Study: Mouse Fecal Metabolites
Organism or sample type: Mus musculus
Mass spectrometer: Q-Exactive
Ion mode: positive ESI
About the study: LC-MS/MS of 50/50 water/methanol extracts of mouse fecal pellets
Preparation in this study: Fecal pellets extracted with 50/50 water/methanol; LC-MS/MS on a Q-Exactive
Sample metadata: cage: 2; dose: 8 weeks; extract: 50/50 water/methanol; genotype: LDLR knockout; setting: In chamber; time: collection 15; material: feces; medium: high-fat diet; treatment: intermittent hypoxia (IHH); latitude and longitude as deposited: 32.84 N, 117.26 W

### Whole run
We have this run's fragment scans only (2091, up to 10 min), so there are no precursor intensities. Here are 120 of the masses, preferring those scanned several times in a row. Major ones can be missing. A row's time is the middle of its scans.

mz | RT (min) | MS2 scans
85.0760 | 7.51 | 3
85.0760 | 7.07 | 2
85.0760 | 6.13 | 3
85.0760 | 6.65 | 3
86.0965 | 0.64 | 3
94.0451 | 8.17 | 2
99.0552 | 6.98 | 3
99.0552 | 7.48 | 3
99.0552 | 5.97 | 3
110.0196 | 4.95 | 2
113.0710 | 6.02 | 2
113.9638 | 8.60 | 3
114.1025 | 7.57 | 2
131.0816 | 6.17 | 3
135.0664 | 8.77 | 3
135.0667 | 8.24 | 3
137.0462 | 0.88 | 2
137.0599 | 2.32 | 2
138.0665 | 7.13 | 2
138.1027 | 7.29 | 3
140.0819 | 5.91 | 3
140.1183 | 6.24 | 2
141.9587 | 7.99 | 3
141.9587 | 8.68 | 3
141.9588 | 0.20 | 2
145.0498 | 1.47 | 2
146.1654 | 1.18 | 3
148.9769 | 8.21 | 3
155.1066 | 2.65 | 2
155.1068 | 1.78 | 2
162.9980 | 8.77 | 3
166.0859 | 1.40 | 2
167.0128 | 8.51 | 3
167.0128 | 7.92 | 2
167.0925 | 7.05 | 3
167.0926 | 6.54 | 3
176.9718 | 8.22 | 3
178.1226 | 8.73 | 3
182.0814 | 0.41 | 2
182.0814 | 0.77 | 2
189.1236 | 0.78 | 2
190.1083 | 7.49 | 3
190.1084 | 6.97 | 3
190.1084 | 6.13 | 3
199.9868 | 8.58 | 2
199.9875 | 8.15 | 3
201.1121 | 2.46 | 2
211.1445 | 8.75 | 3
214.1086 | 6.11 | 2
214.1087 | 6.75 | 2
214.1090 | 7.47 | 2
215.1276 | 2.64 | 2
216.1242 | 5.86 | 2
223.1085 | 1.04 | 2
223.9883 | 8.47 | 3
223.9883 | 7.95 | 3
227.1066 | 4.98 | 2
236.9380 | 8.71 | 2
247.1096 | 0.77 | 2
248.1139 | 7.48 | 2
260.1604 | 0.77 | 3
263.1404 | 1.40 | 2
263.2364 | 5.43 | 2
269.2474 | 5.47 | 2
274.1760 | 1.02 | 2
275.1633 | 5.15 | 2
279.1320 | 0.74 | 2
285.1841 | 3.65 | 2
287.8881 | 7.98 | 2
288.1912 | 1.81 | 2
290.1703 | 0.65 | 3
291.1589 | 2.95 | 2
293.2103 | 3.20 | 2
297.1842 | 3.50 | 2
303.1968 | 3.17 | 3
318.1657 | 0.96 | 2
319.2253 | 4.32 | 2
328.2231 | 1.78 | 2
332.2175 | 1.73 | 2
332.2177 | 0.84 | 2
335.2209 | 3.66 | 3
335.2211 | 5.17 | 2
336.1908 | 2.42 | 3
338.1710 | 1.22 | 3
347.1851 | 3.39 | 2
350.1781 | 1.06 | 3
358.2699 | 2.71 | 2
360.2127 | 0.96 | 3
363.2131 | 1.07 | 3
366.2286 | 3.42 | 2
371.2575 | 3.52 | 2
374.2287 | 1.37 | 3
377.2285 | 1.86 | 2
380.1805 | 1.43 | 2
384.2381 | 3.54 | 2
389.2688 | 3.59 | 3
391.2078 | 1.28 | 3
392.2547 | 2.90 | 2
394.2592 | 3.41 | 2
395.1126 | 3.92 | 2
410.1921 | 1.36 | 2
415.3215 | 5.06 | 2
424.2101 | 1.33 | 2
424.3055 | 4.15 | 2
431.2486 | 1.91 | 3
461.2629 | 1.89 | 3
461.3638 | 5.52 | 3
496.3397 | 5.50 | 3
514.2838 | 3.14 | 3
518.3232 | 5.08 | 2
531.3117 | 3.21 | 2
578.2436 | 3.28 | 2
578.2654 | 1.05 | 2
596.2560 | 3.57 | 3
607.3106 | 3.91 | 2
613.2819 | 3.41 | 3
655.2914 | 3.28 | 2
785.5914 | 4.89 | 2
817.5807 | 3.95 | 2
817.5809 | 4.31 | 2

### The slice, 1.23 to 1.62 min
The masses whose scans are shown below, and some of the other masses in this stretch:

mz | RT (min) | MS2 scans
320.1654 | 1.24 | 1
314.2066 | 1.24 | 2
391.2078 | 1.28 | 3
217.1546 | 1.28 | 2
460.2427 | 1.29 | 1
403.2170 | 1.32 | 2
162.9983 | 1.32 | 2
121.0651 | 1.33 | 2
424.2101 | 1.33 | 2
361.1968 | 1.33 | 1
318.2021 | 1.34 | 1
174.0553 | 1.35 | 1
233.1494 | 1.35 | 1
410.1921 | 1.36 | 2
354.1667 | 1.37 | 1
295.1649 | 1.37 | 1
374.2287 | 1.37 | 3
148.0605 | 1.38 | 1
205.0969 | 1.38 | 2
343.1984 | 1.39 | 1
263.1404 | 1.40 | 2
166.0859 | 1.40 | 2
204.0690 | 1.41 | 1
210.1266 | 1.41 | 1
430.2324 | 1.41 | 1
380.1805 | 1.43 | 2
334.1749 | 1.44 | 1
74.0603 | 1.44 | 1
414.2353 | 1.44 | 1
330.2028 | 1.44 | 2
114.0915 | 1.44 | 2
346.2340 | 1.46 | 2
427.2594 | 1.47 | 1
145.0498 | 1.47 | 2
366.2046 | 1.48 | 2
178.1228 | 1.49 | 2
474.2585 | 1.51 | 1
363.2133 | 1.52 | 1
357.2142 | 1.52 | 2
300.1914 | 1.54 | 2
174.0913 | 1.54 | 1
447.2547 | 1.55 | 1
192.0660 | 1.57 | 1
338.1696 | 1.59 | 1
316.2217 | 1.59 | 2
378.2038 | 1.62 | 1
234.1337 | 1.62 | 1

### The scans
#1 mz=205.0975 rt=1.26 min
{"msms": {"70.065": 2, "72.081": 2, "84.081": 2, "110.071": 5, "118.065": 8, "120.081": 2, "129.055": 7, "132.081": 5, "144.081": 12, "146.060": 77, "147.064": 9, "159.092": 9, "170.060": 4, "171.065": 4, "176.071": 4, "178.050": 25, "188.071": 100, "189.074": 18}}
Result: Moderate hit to Tryptophan, NC(Cc1c[nH]c2ccccc12)C(=O)O; C11H12N2O2 as [M+H]+. The formula is firmer than the structure. Could also be O=C(O)CNCc1c[nH]c2ccccc12.
Fragment ions: 118.065 C8H8N+ (C3H5NO2 lost); 132.081 C9H10N+ (C2H3NO2 lost); 144.081 C10H10N+ (CH3NO2 lost); 146.060 C9H8NO+ (C2H5NO lost); 159.092 C10H11N2+ (CH2O2 lost); 170.060 C11H8NO+ (H2O + NH3 lost); 188.071 C11H10NO2+ (NH3 lost)

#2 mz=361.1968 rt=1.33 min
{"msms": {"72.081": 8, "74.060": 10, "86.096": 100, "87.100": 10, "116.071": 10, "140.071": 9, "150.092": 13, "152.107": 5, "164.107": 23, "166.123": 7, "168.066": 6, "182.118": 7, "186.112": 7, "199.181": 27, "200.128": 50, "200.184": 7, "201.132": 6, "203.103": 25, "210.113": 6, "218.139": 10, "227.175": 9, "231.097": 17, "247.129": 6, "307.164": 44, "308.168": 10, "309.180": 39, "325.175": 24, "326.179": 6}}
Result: Ion C16H29N2O7+, likely [M+H]+ of C16H28N2O7; structure open. Likely class: Carboxylic acids and derivatives.
Fragment ions: 72.081 C4H10N+; 74.060 C3H8NO+; 86.096 C5H12N+; 116.071 C5H10NO2+; 140.071 C7H10NO2+; 150.092 C9H12NO+; 152.107 C9H14NO+; 164.107 C10H14NO+; 166.123 C10H16NO+; 168.066 C8H10NO3+; 182.118 C10H16NO2+; 186.112 C9H16NO3+; 199.181 C11H23N2O+; 200.128 C10H18NO3+; 203.103 C8H15N2O4+; 210.113 C11H16NO3+; 218.139 C10H20NO4+; 227.175 C12H23N2O2+; 231.097 C9H15N2O5+; 247.129 C10H19N2O5+; 307.164 C16H23N2O4+ (3 H2O lost); 325.175 C16H25N2O5+ (2 H2O lost)

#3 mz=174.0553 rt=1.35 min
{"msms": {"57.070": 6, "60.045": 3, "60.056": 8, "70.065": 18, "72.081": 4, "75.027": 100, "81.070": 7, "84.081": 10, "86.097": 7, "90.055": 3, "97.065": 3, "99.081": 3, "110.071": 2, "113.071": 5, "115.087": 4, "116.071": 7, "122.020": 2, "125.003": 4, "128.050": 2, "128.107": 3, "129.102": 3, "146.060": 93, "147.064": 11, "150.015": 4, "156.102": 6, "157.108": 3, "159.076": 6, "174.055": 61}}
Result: Ion C10H8NO2+, likely [M+H]+ of C10H7NO2; structure open.

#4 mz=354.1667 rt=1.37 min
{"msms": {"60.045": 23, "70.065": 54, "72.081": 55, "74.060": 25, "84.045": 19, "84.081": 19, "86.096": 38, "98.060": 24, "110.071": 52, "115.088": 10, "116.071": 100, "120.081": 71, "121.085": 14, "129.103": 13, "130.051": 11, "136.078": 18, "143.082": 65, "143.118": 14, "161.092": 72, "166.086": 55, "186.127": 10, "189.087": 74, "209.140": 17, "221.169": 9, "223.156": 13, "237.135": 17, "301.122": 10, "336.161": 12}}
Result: [M+H]+ of C16H23N3O6; probably Ser-Thr-Phe, CC(O)C(NC(=O)C(N)CO)C(=O)NC(Cc1ccccc1)C(=O)O or a near isomer. Likely class: Polypeptides.
Fragment ions: 60.045 C2H6NO+; 70.065 C4H8N+; 72.081 C4H10N+; 74.060 C3H8NO+; 84.045 C4H6NO+; 84.081 C5H10N+; 86.096 C5H12N+; 98.060 C5H8NO+; 110.071 C5H8N3+; 116.071 C5H10NO2+; 120.081 C8H10N+; 129.103 C6H13N2O+; 143.082 C6H11N2O2+; 143.118 C7H15N2O+; 161.092 C6H13N2O3+; 166.086 C9H12NO2+; 186.127 C13H16N+; 189.087 C7H13N2O4+; 237.135 C10H21O6+

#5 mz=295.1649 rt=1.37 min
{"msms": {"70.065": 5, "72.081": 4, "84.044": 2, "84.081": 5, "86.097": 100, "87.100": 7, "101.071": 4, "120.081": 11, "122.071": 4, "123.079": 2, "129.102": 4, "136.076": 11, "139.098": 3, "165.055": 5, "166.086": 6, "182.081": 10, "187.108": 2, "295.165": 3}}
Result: Tentatively H-Leu-Tyr-OH, CC(C)CC(N)C(=O)NC(Cc1ccc(O)cc1)C(=O)O or a related isomer (C15H22N2O4, [M+H]+). Likely class: Carboxylic acids and derivatives.
Fragment ions: 70.065 C4H8N+; 72.081 C4H10N+; 84.081 C5H10N+; 86.097 C5H12N+; 120.081 C8H10N+; 136.076 C8H10NO+; 165.055 C9H9O3+; 166.086 C9H12NO2+; 182.081 C9H12NO3+; 295.165 C15H23N2O4+ precursor

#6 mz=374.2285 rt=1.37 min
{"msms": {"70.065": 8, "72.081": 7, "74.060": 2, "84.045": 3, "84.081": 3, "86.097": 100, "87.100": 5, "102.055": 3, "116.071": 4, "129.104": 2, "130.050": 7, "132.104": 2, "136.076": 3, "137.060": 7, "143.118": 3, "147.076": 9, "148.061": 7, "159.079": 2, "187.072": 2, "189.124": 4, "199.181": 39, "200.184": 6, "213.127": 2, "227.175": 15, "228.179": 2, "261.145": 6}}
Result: Tentatively Ile-Ile-Glu, CCC(C)C(N)C(=O)NC(C(=O)NC(CCC(=O)O)C(=O)O)C(C)CC or a related isomer (C17H31N3O6, [M+H]+).
Fragment ions: 70.065 C4H8N+; 72.081 C4H10N+; 86.097 C5H12N+; 130.050 C5H8NO3+; 137.060 C8H9O2+; 147.076 C5H11N2O3+; 148.061 C5H10NO4+; 189.124 C8H17N2O3+; 199.181 C11H23N2O+; 227.175 C12H23N2O2+; 261.145 C11H21N2O5+
Structure candidates for C17H31N3O6 [M+H]+, most likely first: Ile-Ile-Glu, CCC(C)C(N)C(=O)NC(C(=O)NC(CCC(=O)O)C(=O)O)C(C)CC (0.16); Leu-Leu-Glu, CC(C)CC(N)C(=O)NC(CC(C)C)C(=O)NC(CCC(=O)O)C(=O)O (0.10); Ile-Leu-Glu, CCC(C)C(N)C(=O)NC(CC(C)C)C(=O)NC(CCC(=O)O)C(=O)O (0.07); Leu-Ile-Glu, CCC(C)C(NC(=O)C(N)CC(C)C)C(=O)NC(CCC(=O)O)C(=O)O (0.05); other (0.62)

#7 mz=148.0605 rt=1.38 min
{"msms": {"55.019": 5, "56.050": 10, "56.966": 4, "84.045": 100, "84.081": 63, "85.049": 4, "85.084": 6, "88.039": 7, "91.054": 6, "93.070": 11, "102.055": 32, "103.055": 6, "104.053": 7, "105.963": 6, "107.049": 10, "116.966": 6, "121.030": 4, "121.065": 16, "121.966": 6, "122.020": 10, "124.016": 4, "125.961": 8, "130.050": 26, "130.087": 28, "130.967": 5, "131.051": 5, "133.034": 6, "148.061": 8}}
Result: Best structure, with high confidence: glutamic acid, NC(CCC(=O)O)C(=O)O (C5H9NO4, [M+H]+).
Fragment ions: 55.019 C3H3O+ (C2H7NO3 lost); 56.050 C3H6N+ (C2H4O4 lost); 84.045 C4H6NO+ (CH2O2 + H2O lost); 88.039 C3H6NO2+ (C2H4O2 lost); 102.055 C4H8NO2+ (CH2O2 lost); 130.050 C5H8NO3+ (H2O lost); 148.061 C5H10NO4+ precursor
Structure candidates for C5H9NO4 [M+H]+, most likely first: glutamic acid, NC(CCC(=O)O)C(=O)O (0.94); other (0.06)

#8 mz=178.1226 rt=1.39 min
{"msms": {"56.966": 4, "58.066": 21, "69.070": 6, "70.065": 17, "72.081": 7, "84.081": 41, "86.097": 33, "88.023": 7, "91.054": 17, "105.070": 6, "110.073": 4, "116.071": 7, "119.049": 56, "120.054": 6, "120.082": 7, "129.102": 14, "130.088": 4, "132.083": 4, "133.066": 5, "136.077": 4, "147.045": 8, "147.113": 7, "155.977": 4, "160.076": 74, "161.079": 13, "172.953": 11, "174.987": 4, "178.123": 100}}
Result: The ion is C11H16NO+.
Fragment ions: 58.066 C3H8N+; 69.070 C5H9+; 70.065 C4H8N+; 72.081 C4H10N+; 84.081 C5H10N+ (C6H6O lost); 86.097 C5H12N+ (C6H4O lost); 91.054 C7H7+ (C4H9NO lost); 105.070 C8H9+ (C3H7NO lost); 119.049 C8H7O+ (C3H9N lost); 178.123 C11H16NO+ precursor
Structure candidates for C11H16NO [M]+, most likely first: (2-formylphenyl)methyl-trimethylazanium, C[N+](C)(C)Cc1ccccc1C=O (0.28); (3-formylphenyl)methyl-trimethylazanium, C[N+](C)(C)Cc1cccc(C=O)c1 (0.22); trimethyl(phenacyl)azanium, C[N+](C)(C)CC(=O)c1ccccc1 (0.10); other (0.40)

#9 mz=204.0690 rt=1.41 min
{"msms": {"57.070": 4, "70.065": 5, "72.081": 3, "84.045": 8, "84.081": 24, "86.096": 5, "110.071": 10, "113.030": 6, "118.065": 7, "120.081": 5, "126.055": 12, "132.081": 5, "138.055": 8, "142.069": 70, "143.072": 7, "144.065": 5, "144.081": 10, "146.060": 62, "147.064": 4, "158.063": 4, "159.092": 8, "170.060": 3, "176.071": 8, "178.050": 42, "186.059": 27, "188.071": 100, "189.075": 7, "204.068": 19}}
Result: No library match. No confident formula. Precursor loses H2O to 186.059. By mass alone: 86.096 C5H12N+, 84.081 C5H10N+, 84.045 C4H6NO+.

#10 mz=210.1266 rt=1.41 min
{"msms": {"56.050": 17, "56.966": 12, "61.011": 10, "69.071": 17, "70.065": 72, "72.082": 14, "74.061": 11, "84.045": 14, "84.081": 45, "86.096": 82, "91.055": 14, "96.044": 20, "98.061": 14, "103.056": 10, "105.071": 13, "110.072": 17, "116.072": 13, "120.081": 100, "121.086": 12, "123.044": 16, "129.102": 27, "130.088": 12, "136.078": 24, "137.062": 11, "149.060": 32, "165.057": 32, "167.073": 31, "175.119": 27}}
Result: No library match. Candidate ion formulas, none certain: C15H16N+ 0.71. If right, neutral C15H15N, [M+H]+. Under C15H16N+: fragment formulas: 120.081 C8H10N+, 105.071 C8H9+, 103.056 C8H7+, 91.055 C7H7+, 84.081 C5H10N+, 72.082 C4H10N+, 70.065 C4H8N+, 69.071 C5H9+, 56.050 C3H6N+.

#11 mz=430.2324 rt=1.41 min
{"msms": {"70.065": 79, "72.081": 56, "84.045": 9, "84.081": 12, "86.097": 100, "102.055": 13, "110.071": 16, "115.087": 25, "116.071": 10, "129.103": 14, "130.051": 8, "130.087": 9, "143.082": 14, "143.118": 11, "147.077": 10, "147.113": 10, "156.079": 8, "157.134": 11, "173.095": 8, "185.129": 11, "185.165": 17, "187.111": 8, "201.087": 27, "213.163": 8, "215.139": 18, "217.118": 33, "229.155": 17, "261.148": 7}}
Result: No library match. Candidate ion formulas, none certain: C23H32N3O5+ 0.21. By mass alone: 116.071 C5H10NO2+, 115.087 C5H11N2O+, 102.055 C4H8NO2+, 86.097 C5H12N+, 84.081 C5H10N+, 84.045 C4H6NO+, 72.081 C4H10N+, 70.065 C4H8N+.

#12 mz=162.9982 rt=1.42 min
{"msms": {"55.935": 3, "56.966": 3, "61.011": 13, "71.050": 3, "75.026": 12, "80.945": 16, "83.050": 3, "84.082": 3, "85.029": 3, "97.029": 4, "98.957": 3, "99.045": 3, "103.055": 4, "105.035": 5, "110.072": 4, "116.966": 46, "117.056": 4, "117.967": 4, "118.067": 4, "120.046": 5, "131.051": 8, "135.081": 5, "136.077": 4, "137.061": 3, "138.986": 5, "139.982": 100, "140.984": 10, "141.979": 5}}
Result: Likely inorganic or metal-containing ion.

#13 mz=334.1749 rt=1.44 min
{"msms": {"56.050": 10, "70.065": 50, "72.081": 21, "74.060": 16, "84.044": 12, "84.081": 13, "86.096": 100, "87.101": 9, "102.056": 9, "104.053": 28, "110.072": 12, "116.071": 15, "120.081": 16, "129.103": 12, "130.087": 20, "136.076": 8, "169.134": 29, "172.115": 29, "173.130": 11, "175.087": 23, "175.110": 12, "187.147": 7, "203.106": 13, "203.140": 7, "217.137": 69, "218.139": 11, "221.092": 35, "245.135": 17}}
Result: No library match. No confident formula. By mass alone: 120.081 C8H10N+, 116.071 C5H10NO2+, 102.056 C4H8NO2+, 86.096 C5H12N+, 84.081 C5H10N+, 84.044 C4H6NO+, 74.060 C3H8NO+, 72.081 C4H10N+, 70.065 C4H8N+, 56.050 C3H6N+.

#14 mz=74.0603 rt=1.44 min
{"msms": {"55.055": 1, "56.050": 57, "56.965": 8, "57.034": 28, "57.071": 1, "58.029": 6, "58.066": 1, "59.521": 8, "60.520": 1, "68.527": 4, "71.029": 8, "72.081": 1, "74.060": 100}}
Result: Ion C3H8NO+, likely [M+H]+ of C3H7NO; structure open.
Fragment ions: 56.050 C3H6N+ (H2O lost); 57.034 C3H5O+ (NH3 lost); 58.029 C2H4NO+ (CH4 lost); 74.060 C3H8NO+ precursor
Structure candidates for C3H7NO [M+H]+, most likely first: Aminoacetone, CC(=O)CN (0.13); Propanamide, CCC(N)=O (0.04); 3-Aminopropanal, NCCC=O (0.03); other (0.80)

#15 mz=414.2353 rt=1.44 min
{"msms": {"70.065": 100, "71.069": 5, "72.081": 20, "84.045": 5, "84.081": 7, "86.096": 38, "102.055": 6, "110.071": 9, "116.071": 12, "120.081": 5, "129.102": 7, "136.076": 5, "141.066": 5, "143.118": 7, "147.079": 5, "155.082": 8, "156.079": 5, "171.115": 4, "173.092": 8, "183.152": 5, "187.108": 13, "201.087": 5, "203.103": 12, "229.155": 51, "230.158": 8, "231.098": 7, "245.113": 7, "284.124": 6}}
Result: Ion C18H32N5O6+, likely [M+H]+ of C18H31N5O6; structure open. This scan alone may not settle the call.
Fragment ions: 70.065 C4H8N+; 72.081 C4H10N+; 84.045 C4H6NO+; 84.081 C5H10N+; 86.096 C5H12N+; 102.055 C4H8NO2+; 110.071 C5H8N3+; 116.071 C5H10NO2+; 120.081 C8H10N+; 129.102 C6H13N2O+; 136.076 C8H10NO+; 141.066 C6H9N2O2+; 143.118 C7H15N2O+; 155.082 C7H11N2O2+; 173.092 C7H13N2O3+; 187.108 C8H15N2O3+; 201.087 C8H13N2O4+; 203.103 C8H15N2O4+; 229.155 C11H21N2O3+; 231.098 C9H15N2O5+; 245.113 C10H17N2O5+; 284.124 C12H18N3O5+

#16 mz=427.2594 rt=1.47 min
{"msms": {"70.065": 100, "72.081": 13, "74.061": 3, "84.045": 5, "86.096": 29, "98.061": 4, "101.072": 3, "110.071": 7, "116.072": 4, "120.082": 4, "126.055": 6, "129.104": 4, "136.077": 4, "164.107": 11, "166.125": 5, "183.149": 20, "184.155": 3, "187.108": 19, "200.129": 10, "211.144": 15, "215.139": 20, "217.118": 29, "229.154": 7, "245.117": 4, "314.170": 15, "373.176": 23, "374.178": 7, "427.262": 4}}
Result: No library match. Candidate ion formulas, none certain: C25H35N2O4+ 0.24. By mass alone: 86.096 C5H12N+, 72.081 C4H10N+, 70.065 C4H8N+.

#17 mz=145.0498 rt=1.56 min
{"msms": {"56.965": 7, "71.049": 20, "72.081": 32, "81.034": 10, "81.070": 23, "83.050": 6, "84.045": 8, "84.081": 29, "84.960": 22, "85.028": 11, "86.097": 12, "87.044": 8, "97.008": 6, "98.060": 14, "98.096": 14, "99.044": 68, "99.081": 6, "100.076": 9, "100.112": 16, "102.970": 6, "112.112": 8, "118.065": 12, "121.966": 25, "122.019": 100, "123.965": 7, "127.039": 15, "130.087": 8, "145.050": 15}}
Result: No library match. No confident formula. Precursor loses H2O to 127.039, CH2O2 to 99.044, C2H4O2 to 85.028, C2H2O3 to 71.049. By mass alone: 87.044 C4H7O2+, 85.028 C4H5O2+, 84.045 C4H6NO+, 83.050 C5H7O+.

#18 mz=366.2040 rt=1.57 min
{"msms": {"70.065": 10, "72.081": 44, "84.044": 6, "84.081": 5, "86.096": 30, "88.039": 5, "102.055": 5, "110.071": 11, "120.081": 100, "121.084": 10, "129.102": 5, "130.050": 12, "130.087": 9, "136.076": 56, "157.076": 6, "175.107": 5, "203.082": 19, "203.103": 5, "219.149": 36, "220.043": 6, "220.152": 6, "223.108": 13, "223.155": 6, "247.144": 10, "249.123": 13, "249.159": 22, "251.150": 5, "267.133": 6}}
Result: Tentatively Val-Phe-Thr, CC(C)C(N)C(=O)NC(Cc1ccccc1)C(=O)NC(C(=O)O)C(C)O or a related isomer (C18H27N3O5, [M+H]+). Likely class: Polypeptides.
Fragment ions: 70.065 C4H8N+; 72.081 C4H10N+; 84.044 C4H6NO+; 84.081 C5H10N+; 86.096 C5H12N+; 88.039 C3H6NO2+; 102.055 C4H8NO2+; 110.071 C5H8N3+; 120.081 C8H10N+; 129.102 C6H13N2O+; 130.050 C5H8NO3+; 130.087 C6H12NO2+; 136.076 C8H10NO+; 157.076 C10H9N2+; 175.107 C7H15N2O3+; 203.082 C11H11N2O2+; 203.103 C8H15N2O4+; 219.149 C13H19N2O+; 223.108 C11H15N2O3+; 223.155 C10H23O5+; 247.144 C14H19N2O2+; 249.123 C13H17N2O3+; 249.159 C14H21N2O2+; 267.133 C13H19N2O4+ (C5H9NO lost)

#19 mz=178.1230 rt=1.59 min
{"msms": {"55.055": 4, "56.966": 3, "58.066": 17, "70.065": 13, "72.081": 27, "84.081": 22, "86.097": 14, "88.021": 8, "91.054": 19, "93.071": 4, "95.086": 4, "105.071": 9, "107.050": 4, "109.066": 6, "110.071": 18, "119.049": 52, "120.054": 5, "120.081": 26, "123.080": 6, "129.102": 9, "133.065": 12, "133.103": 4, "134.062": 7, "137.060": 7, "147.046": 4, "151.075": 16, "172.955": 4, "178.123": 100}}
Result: The ion is C11H16NO+.
Fragment ions: 55.055 C4H7+; 58.066 C3H8N+; 70.065 C4H8N+; 72.081 C4H10N+; 84.081 C5H10N+ (C6H6O lost); 86.097 C5H12N+ (C6H4O lost); 91.054 C7H7+ (C4H9NO lost); 93.071 C7H9+ (C4H7NO lost); 95.086 C7H11+ (C4H5NO lost); 105.071 C8H9+ (C3H7NO lost); 107.050 C7H7O+ (C4H9N lost); 109.066 C7H9O+ (C4H7N lost); 119.049 C8H7O+ (C3H9N lost); 120.081 C8H10N+ (C3H6O lost); 123.080 C8H11O+ (C3H5N lost); 133.065 C9H9O+ (C2H7N lost); 178.123 C11H16NO+ precursor
Structure candidates for C11H16NO [M]+, most likely first: trimethyl(phenacyl)azanium, C[N+](C)(C)CC(=O)c1ccccc1 (0.39); other (0.61)

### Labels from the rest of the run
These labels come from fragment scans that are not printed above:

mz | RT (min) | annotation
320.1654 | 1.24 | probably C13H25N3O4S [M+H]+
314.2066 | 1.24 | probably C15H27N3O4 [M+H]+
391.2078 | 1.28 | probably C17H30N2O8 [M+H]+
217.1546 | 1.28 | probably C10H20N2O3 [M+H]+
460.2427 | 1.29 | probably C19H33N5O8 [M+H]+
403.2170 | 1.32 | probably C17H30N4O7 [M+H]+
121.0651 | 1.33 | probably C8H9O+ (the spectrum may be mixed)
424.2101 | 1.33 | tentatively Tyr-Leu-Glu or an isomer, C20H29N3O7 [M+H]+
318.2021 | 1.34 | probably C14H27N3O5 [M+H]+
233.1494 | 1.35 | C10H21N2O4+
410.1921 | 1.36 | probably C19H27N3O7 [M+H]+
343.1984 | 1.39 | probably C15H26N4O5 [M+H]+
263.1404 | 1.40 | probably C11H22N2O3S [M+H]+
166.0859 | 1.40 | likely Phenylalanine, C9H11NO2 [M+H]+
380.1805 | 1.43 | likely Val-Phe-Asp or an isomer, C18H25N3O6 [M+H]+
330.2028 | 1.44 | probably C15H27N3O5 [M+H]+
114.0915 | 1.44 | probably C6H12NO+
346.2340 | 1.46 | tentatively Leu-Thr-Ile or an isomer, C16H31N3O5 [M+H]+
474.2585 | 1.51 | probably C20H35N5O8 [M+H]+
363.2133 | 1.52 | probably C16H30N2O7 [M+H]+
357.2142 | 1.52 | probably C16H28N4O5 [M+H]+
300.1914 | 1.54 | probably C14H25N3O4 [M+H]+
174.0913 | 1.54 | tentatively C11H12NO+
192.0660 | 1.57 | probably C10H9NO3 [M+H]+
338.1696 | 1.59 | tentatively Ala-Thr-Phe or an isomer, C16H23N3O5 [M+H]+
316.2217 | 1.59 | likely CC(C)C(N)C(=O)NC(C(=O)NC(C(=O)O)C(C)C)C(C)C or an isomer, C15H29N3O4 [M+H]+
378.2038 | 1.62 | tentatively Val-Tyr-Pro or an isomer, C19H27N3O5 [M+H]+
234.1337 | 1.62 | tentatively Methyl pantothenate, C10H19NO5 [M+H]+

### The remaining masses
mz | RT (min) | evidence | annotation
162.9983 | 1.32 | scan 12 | probably an inorganic or metal-containing ion
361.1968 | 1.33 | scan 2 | probably C16H28N2O7 [M+H]+
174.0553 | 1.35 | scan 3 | probably C10H7NO2 [M+H]+
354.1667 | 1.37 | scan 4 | likely Ser-Thr-Phe or an isomer, C16H23N3O6 [M+H]+
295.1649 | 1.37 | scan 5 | tentatively H-Leu-Tyr-OH or an isomer, C15H22N2O4 [M+H]+
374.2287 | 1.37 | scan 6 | tentatively Ile-Ile-Glu or an isomer, C17H31N3O6 [M+H]+
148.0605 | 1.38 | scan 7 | glutamic acid, C5H9NO4 [M+H]+
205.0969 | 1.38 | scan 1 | tentatively Tryptophan or an isomer, C11H12N2O2 [M+H]+
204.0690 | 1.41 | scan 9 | unknown
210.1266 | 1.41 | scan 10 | unknown
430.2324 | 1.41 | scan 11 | unknown
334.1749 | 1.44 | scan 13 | unknown
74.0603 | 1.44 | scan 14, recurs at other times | probably C3H7NO [M+H]+ (perhaps background, or a peak's tail)
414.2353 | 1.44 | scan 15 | probably C18H31N5O6 [M+H]+
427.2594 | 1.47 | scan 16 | unknown
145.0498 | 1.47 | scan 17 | unknown
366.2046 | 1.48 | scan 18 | tentatively Val-Phe-Thr or an isomer, C18H27N3O5 [M+H]+
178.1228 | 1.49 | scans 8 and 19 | C11H16NO+
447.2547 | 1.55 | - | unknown